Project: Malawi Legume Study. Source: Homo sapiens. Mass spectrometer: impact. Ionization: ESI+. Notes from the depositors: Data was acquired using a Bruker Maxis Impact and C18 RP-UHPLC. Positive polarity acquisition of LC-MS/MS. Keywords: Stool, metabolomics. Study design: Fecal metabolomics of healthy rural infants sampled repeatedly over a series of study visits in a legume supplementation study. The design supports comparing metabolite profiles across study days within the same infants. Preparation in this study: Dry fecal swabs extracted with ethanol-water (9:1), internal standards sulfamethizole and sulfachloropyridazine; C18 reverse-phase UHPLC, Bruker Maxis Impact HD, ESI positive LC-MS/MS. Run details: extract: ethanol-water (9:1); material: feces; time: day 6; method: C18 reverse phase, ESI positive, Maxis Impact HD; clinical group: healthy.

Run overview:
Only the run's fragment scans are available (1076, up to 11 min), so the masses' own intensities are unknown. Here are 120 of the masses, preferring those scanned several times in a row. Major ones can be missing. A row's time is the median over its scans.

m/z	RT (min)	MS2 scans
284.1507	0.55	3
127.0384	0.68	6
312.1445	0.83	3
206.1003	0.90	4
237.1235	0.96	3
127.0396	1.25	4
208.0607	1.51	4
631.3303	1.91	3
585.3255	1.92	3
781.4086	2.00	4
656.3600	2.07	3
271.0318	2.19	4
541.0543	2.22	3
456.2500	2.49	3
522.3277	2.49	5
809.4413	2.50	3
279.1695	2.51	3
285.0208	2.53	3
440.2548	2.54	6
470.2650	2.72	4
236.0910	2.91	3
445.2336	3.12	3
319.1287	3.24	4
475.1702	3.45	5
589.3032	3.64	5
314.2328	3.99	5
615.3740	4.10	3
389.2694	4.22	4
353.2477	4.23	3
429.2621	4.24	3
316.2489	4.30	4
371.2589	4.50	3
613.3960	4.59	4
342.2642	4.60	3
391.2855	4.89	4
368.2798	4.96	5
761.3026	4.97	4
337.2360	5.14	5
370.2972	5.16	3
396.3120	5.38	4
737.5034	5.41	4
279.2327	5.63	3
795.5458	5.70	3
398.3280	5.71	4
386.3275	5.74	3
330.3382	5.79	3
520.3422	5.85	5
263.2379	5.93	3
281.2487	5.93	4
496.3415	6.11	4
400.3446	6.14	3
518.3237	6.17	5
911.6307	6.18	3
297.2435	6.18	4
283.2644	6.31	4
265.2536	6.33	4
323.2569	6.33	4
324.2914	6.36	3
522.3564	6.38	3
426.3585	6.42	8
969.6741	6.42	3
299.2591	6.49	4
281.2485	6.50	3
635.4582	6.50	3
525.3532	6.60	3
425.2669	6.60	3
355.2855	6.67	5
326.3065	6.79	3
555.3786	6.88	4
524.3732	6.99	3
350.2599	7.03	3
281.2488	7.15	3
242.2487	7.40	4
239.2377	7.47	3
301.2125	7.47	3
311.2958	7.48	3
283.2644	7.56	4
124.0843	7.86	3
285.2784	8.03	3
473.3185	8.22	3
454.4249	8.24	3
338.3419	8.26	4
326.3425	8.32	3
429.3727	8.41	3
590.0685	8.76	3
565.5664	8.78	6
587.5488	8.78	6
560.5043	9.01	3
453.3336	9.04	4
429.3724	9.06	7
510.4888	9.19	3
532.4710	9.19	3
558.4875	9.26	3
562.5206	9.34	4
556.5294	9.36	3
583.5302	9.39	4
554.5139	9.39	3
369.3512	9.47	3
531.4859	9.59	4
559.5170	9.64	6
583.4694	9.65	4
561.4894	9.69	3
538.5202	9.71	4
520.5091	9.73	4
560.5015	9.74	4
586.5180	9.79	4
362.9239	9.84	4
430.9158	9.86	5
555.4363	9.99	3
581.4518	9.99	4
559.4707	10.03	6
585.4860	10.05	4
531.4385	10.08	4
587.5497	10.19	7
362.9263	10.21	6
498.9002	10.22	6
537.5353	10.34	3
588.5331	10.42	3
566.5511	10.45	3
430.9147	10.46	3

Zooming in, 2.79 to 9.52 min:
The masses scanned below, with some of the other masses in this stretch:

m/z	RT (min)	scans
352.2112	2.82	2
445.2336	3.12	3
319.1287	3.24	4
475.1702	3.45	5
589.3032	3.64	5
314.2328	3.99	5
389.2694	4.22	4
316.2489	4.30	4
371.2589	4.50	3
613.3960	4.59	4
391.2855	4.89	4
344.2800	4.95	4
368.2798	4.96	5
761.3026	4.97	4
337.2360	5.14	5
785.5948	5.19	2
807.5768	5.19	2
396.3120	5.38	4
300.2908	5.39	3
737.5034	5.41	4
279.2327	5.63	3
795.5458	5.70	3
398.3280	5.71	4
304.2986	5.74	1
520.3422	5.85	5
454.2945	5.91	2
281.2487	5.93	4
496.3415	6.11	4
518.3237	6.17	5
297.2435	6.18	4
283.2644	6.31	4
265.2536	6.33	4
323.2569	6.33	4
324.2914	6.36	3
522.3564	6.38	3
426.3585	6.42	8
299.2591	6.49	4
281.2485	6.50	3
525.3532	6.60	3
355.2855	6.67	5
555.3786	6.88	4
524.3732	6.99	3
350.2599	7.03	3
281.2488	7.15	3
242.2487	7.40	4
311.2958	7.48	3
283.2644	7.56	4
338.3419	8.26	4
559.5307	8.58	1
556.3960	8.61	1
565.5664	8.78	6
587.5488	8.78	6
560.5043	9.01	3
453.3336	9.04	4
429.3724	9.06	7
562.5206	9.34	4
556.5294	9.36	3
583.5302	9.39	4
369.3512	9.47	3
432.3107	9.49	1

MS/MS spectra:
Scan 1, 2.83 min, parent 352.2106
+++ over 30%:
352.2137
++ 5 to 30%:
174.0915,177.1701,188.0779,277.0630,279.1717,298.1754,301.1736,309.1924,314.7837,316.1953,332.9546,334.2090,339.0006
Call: Ion formula probably C19H30NO5+. This scan alone may not settle the call.

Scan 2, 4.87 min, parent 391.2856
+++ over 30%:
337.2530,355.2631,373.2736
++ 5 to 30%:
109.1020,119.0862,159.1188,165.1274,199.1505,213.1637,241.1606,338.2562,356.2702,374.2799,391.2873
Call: C24H38O4, [M+H]+: 3a,7k-chenodeoxy-cholic-acid or an isomer (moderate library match). CC(CCC(=O)O)C1CCC2C3C(=O)CC4CC(O)CCC4(C)C3CCC12C.
Annotated peaks: m/z 165.1274 C11H17O+; m/z 213.1637 C16H21+ loss of C8H18O4; m/z 337.2530 C24H33O+ loss of 3 H2O; m/z 355.2631 C24H35O2+ loss of 2 H2O; m/z 356.2702 C24H36O2+•; m/z 373.2736 C24H37O3+ loss of H2O; m/z 391.2873 C24H39O4+ precursor

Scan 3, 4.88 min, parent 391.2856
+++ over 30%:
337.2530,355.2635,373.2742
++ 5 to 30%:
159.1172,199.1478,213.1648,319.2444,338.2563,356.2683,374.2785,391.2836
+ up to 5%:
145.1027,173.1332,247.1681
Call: Ion formula C24H39O4+; adduct and structure open. Possibly formed in the source. (p = 1.00).
Annotated peaks: m/z 159.1172 C12H15+; m/z 173.1332 C13H17+; m/z 199.1478 C15H19+ loss of C9H20O4; m/z 213.1648 C16H21+ loss of C8H18O4; m/z 337.2530 C24H33O+ loss of 3 H2O; m/z 355.2635 C24H35O2+ loss of 2 H2O; m/z 373.2742 C24H37O3+ loss of H2O; m/z 391.2836 C24H39O4+ precursor

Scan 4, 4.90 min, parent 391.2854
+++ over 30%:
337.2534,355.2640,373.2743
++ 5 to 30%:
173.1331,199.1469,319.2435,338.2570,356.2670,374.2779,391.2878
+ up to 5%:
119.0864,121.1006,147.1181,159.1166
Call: Ion formula C24H39O4+; adduct and structure open. (p = 1.00). Class: Steroids and steroid derivatives. Possibly formed in the source.
Annotated peaks: m/z 159.1166 C12H15+; m/z 173.1331 C13H17+; m/z 319.2435 C24H31+; m/z 337.2534 C24H33O+ loss of 3 H2O; m/z 355.2640 C24H35O2+ loss of 2 H2O; m/z 373.2743 C24H37O3+ loss of H2O; m/z 391.2878 C24H39O4+ precursor

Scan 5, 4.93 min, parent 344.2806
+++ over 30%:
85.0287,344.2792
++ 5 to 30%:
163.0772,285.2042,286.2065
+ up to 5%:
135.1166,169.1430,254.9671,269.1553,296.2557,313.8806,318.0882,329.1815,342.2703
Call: Ion formula C19H38NO4+; adduct and structure open. (p = 0.97).
Annotated peaks: m/z 85.0287 C4H5O2+; m/z 135.1166 C10H15+; m/z 344.2792 C19H38NO4+ precursor

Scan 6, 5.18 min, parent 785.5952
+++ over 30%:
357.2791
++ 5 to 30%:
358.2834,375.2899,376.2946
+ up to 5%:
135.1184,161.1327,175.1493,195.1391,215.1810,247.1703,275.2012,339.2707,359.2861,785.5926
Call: Ion formula C48H81O8+; adduct and structure open. (p = 1.00).
Annotated peaks: m/z 161.1327 C12H17+; m/z 357.2791 C24H37O2+; m/z 375.2899 C24H39O3+; m/z 785.5926 C48H81O8+ precursor

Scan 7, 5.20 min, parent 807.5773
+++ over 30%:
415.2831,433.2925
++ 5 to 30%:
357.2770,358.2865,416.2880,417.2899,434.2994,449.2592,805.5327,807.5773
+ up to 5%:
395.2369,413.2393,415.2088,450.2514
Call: Ion formula C48H80NaO8+; adduct and structure open. (p = 1.00). Class: Steroids and steroid derivatives.
Annotated peaks: m/z 357.2770 C22H38NaO2+; m/z 433.2925 C24H42NaO5+; m/z 807.5773 C48H80NaO8+ precursor

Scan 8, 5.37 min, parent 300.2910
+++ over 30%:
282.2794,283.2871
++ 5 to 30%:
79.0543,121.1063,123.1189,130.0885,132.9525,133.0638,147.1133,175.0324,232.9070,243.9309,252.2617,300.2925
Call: Ion formula C18H38NO2+; adduct and structure open. (p = 0.99).
Annotated peaks: m/z 79.0543 C6H7+; m/z 282.2794 C18H36NO+ loss of H2O; m/z 300.2925 C18H38NO2+ precursor
Possible structures for C18H37NO2 [M+H]+ (probability): 3-dehydro-sphinganine, CCCCCCCCCCCCCCCC(=O)C(N)CO 0.07; none of these 0.93

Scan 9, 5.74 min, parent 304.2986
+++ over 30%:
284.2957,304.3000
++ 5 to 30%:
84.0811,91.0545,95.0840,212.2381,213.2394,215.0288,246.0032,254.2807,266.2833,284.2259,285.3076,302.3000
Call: Low-mass fragments fit 91.0545 C7H7+, 84.0811 C5H10N+.

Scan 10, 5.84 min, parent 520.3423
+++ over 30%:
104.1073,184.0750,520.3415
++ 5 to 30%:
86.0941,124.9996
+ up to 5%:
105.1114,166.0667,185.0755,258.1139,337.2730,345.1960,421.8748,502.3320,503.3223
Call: [M+H]+ of LPC 18:2, C26H50NO7P (rule-based lipid annotation).
Annotated peaks: m/z 104.1073 C5H14NO+; m/z 124.9996 C2H6O4P+; m/z 258.1139 C15H16NO3+; m/z 337.2730 C21H37O3+ loss of C5H14NO4P; m/z 520.3415 C26H51NO7P+ precursor

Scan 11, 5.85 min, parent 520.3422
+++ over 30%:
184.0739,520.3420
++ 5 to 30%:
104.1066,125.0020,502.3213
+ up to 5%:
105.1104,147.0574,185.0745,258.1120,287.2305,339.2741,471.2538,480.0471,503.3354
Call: [M+H]+ of LPC 18:2, C26H50NO7P (rule-based lipid annotation).
Annotated peaks: m/z 104.1066 C5H14NO+; m/z 184.0739 C5H15NO4P+; m/z 258.1120 C15H16NO3+; m/z 520.3420 C26H51NO7P+ precursor

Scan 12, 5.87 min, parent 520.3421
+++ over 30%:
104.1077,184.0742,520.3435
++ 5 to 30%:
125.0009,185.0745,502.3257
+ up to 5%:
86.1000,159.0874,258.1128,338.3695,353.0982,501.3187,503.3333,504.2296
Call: lysophosphatidylcholine; LPC 18:2; C26H50NO7P; [M+H]+.
Annotated peaks: m/z 104.1077 C5H14NO+; m/z 125.0009 C2H6O4P+; m/z 184.0742 C5H15NO4P+; m/z 258.1128 C15H16NO3+; m/z 520.3435 C26H51NO7P+ precursor

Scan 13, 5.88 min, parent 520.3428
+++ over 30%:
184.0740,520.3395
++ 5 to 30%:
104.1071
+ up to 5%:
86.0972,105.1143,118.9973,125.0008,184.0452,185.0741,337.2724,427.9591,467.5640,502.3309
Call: Level 3: LPC 18:2 | C26H50NO7P | [M+H]+.
Annotated peaks: m/z 104.1071 C5H14NO+; m/z 184.0740 C5H15NO4P+; m/z 502.3309 C26H49NO6P+ loss of H2O; m/z 520.3395 C26H51NO7P+ precursor

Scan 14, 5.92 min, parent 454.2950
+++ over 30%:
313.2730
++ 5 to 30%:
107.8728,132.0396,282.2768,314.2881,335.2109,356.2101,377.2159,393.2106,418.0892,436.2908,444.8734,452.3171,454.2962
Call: lysophosphatidylethanolamine; LPE 16:0; C21H44NO7P; [M+H]+.
Annotated peaks: m/z 313.2730 C19H37O3+ loss of C2H8NO4P; m/z 454.2962 C21H45NO7P+ precursor

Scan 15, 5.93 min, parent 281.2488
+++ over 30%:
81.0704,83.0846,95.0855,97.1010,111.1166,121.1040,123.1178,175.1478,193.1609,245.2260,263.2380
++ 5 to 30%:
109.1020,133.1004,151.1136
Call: Ion formula C18H33O2+; adduct and structure open. (p = 1.00).
Annotated peaks: m/z 81.0704 C6H9+; m/z 95.0855 C7H11+ loss of C11H22O2; m/z 97.1010 C7H13+ loss of C11H20O2; m/z 109.1020 C8H13+ loss of C10H20O2; m/z 111.1166 C8H15+ loss of C10H18O2; m/z 123.1178 C9H15+ loss of C9H18O2; m/z 245.2260 C18H29+ loss of 2 H2O; m/z 263.2380 C18H31O+ loss of H2O

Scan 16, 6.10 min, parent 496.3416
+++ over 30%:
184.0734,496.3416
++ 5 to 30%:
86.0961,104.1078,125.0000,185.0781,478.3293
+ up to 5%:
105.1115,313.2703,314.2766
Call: lysophosphatidylcholine; LPC 16:0; C24H50NO7P; [M+H]+.
Annotated peaks: m/z 86.0961 C5H12N+; m/z 104.1078 C5H14NO+; m/z 125.0000 C2H6O4P+; m/z 184.0734 C5H15NO4P+; m/z 478.3293 C24H49NO6P+ loss of H2O; m/z 496.3416 C24H51NO7P+ precursor

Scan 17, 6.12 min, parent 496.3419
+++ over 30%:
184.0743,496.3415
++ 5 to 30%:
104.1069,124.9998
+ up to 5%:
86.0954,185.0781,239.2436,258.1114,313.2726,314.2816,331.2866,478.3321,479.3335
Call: LPC 16:0, C24H50NO7P, [M+H]+; lysophosphatidylcholine by its class-specific fragments.
Annotated peaks: m/z 104.1069 C5H14NO+; m/z 124.9998 C2H6O4P+; m/z 184.0743 C5H15NO4P+; m/z 478.3321 C24H49NO6P+ loss of H2O; m/z 496.3415 C24H51NO7P+ precursor

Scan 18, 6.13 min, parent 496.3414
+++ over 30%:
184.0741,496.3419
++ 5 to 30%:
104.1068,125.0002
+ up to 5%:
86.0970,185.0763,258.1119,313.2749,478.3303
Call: Level 3: LPC 16:0 | C24H50NO7P | [M+H]+.
Annotated peaks: m/z 104.1068 C5H14NO+; m/z 125.0002 C2H6O4P+; m/z 184.0741 C5H15NO4P+; m/z 313.2749 C19H37O3+ loss of C5H14NO4P; m/z 478.3303 C24H49NO6P+ loss of H2O; m/z 496.3419 C24H51NO7P+ precursor

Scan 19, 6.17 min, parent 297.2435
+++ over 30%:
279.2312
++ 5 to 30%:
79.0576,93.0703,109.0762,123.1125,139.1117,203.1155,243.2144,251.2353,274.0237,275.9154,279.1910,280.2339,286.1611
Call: Ion formula C18H33O3+; adduct and structure open. (p = 0.99). Class: Fatty Acyls.
Annotated peaks: m/z 93.0703 C7H9+; m/z 139.1117 C9H15O+ loss of C9H18O2; m/z 279.2312 C18H31O2+ loss of H2O

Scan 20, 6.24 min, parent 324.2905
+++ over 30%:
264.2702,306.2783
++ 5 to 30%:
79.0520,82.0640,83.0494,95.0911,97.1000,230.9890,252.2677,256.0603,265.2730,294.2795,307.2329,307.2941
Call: Ion formula C20H38NO2+; adduct and structure open. (p = 1.00).
Annotated peaks: m/z 83.0494 C5H7O+; m/z 264.2702 C18H34N+ loss of C2H4O2; m/z 294.2795 C19H36NO+ loss of CH2O; m/z 306.2783 C20H36NO+ loss of H2O

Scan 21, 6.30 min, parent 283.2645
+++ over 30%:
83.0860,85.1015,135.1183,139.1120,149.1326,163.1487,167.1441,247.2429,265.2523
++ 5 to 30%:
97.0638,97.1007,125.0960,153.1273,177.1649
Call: Ion formula C18H35O2+; adduct and structure open. (p = 1.00).
Annotated peaks: m/z 83.0860 C6H11+; m/z 85.1015 C6H13+ loss of C12H22O2; m/z 97.1007 C7H13+ loss of C11H22O2; m/z 125.0960 C8H13O+ loss of C10H22O; m/z 139.1120 C9H15O+ loss of C9H20O; m/z 149.1326 C11H17+; m/z 153.1273 C10H17O+ loss of C8H18O; m/z 167.1441 C11H19O+ loss of C7H16O; m/z 247.2429 C18H31+ loss of 2 H2O; m/z 265.2523 C18H33O+ loss of H2O

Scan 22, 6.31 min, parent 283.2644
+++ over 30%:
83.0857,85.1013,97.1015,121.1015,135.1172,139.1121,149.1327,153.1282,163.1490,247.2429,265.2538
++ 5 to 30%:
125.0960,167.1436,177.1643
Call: Ion formula C18H35O2+; adduct and structure open. (p = 1.00).
Annotated peaks: m/z 83.0857 C6H11+; m/z 85.1013 C6H13+ loss of C12H22O2; m/z 97.1015 C7H13+ loss of C11H22O2; m/z 121.1015 C9H13+; m/z 125.0960 C8H13O+ loss of C10H22O; m/z 135.1172 C10H15+; m/z 139.1121 C9H15O+ loss of C9H20O; m/z 149.1327 C11H17+; m/z 153.1282 C10H17O+ loss of C8H18O; m/z 167.1436 C11H19O+ loss of C7H16O; m/z 247.2429 C18H31+ loss of 2 H2O; m/z 265.2538 C18H33O+ loss of H2O

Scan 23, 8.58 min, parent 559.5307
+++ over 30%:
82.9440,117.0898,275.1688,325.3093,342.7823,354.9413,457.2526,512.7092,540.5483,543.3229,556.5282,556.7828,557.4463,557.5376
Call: Unknown.

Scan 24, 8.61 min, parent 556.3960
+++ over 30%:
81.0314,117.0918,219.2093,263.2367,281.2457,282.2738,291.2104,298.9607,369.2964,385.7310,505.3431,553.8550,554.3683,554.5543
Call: Low-mass fragments fit 117.0918 C6H13O2+.

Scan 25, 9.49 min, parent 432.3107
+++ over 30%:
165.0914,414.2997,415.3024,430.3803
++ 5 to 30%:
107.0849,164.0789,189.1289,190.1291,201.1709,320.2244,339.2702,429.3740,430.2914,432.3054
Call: Ion formula probably C26H42NO4+.

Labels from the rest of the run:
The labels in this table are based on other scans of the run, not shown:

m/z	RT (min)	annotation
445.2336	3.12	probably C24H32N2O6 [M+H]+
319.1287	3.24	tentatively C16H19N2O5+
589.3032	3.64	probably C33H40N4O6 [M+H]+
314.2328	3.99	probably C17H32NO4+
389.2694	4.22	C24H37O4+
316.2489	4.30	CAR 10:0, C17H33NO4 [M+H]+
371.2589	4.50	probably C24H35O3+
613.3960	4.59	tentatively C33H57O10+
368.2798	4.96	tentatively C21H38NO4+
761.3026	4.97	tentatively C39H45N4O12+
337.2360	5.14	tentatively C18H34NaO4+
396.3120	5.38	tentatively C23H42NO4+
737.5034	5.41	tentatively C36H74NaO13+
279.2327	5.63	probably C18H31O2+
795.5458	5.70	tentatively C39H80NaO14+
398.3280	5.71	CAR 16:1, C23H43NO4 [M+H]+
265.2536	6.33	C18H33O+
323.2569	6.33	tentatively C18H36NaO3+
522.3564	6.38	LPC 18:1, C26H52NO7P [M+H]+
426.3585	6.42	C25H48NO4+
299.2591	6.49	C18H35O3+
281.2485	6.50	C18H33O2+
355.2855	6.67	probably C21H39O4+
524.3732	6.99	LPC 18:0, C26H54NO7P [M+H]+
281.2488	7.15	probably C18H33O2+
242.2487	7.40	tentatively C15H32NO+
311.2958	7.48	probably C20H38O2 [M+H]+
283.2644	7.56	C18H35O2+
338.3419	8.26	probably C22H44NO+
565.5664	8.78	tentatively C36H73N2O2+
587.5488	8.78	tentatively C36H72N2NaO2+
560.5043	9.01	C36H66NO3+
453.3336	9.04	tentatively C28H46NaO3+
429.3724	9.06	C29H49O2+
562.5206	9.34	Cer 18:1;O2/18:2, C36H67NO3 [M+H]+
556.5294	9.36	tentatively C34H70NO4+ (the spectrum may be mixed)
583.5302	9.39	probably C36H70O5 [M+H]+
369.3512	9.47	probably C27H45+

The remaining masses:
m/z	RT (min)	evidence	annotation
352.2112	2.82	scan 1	tentatively C19H30NO5+
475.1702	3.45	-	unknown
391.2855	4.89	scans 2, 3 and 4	tentatively 3a,7k-chenodeoxy-cholic-acid or an isomer, C24H38O4 [M+H]+
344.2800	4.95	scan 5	C19H38NO4+
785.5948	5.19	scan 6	C48H81O8+
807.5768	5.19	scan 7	C48H80NaO8+
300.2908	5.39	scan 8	C18H38NO2+
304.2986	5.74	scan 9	unknown
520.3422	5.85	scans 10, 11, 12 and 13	LPC 18:2, C26H50NO7P [M+H]+
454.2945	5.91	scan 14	LPE 16:0, C21H44NO7P [M+H]+
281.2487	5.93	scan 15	C18H33O2+
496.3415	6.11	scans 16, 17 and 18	LPC 16:0, C24H50NO7P [M+H]+
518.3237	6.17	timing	probably [M+Na]+ of the molecule that gives 496.3415 (LPC 16:0)
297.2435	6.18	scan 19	C18H33O3+
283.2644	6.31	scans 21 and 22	C18H35O2+
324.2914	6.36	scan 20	C20H38NO2+
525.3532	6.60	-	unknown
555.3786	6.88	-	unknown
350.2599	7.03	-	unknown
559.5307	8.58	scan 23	unknown
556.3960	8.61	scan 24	unknown
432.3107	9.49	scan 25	tentatively C26H42NO4+

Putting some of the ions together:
- At 6.11 min, 2 masses probably come from one molecule, LPC 16:0 (C24H50NO7P): 496.3415 [M+H]+ and 518.3237 [M+Na]+.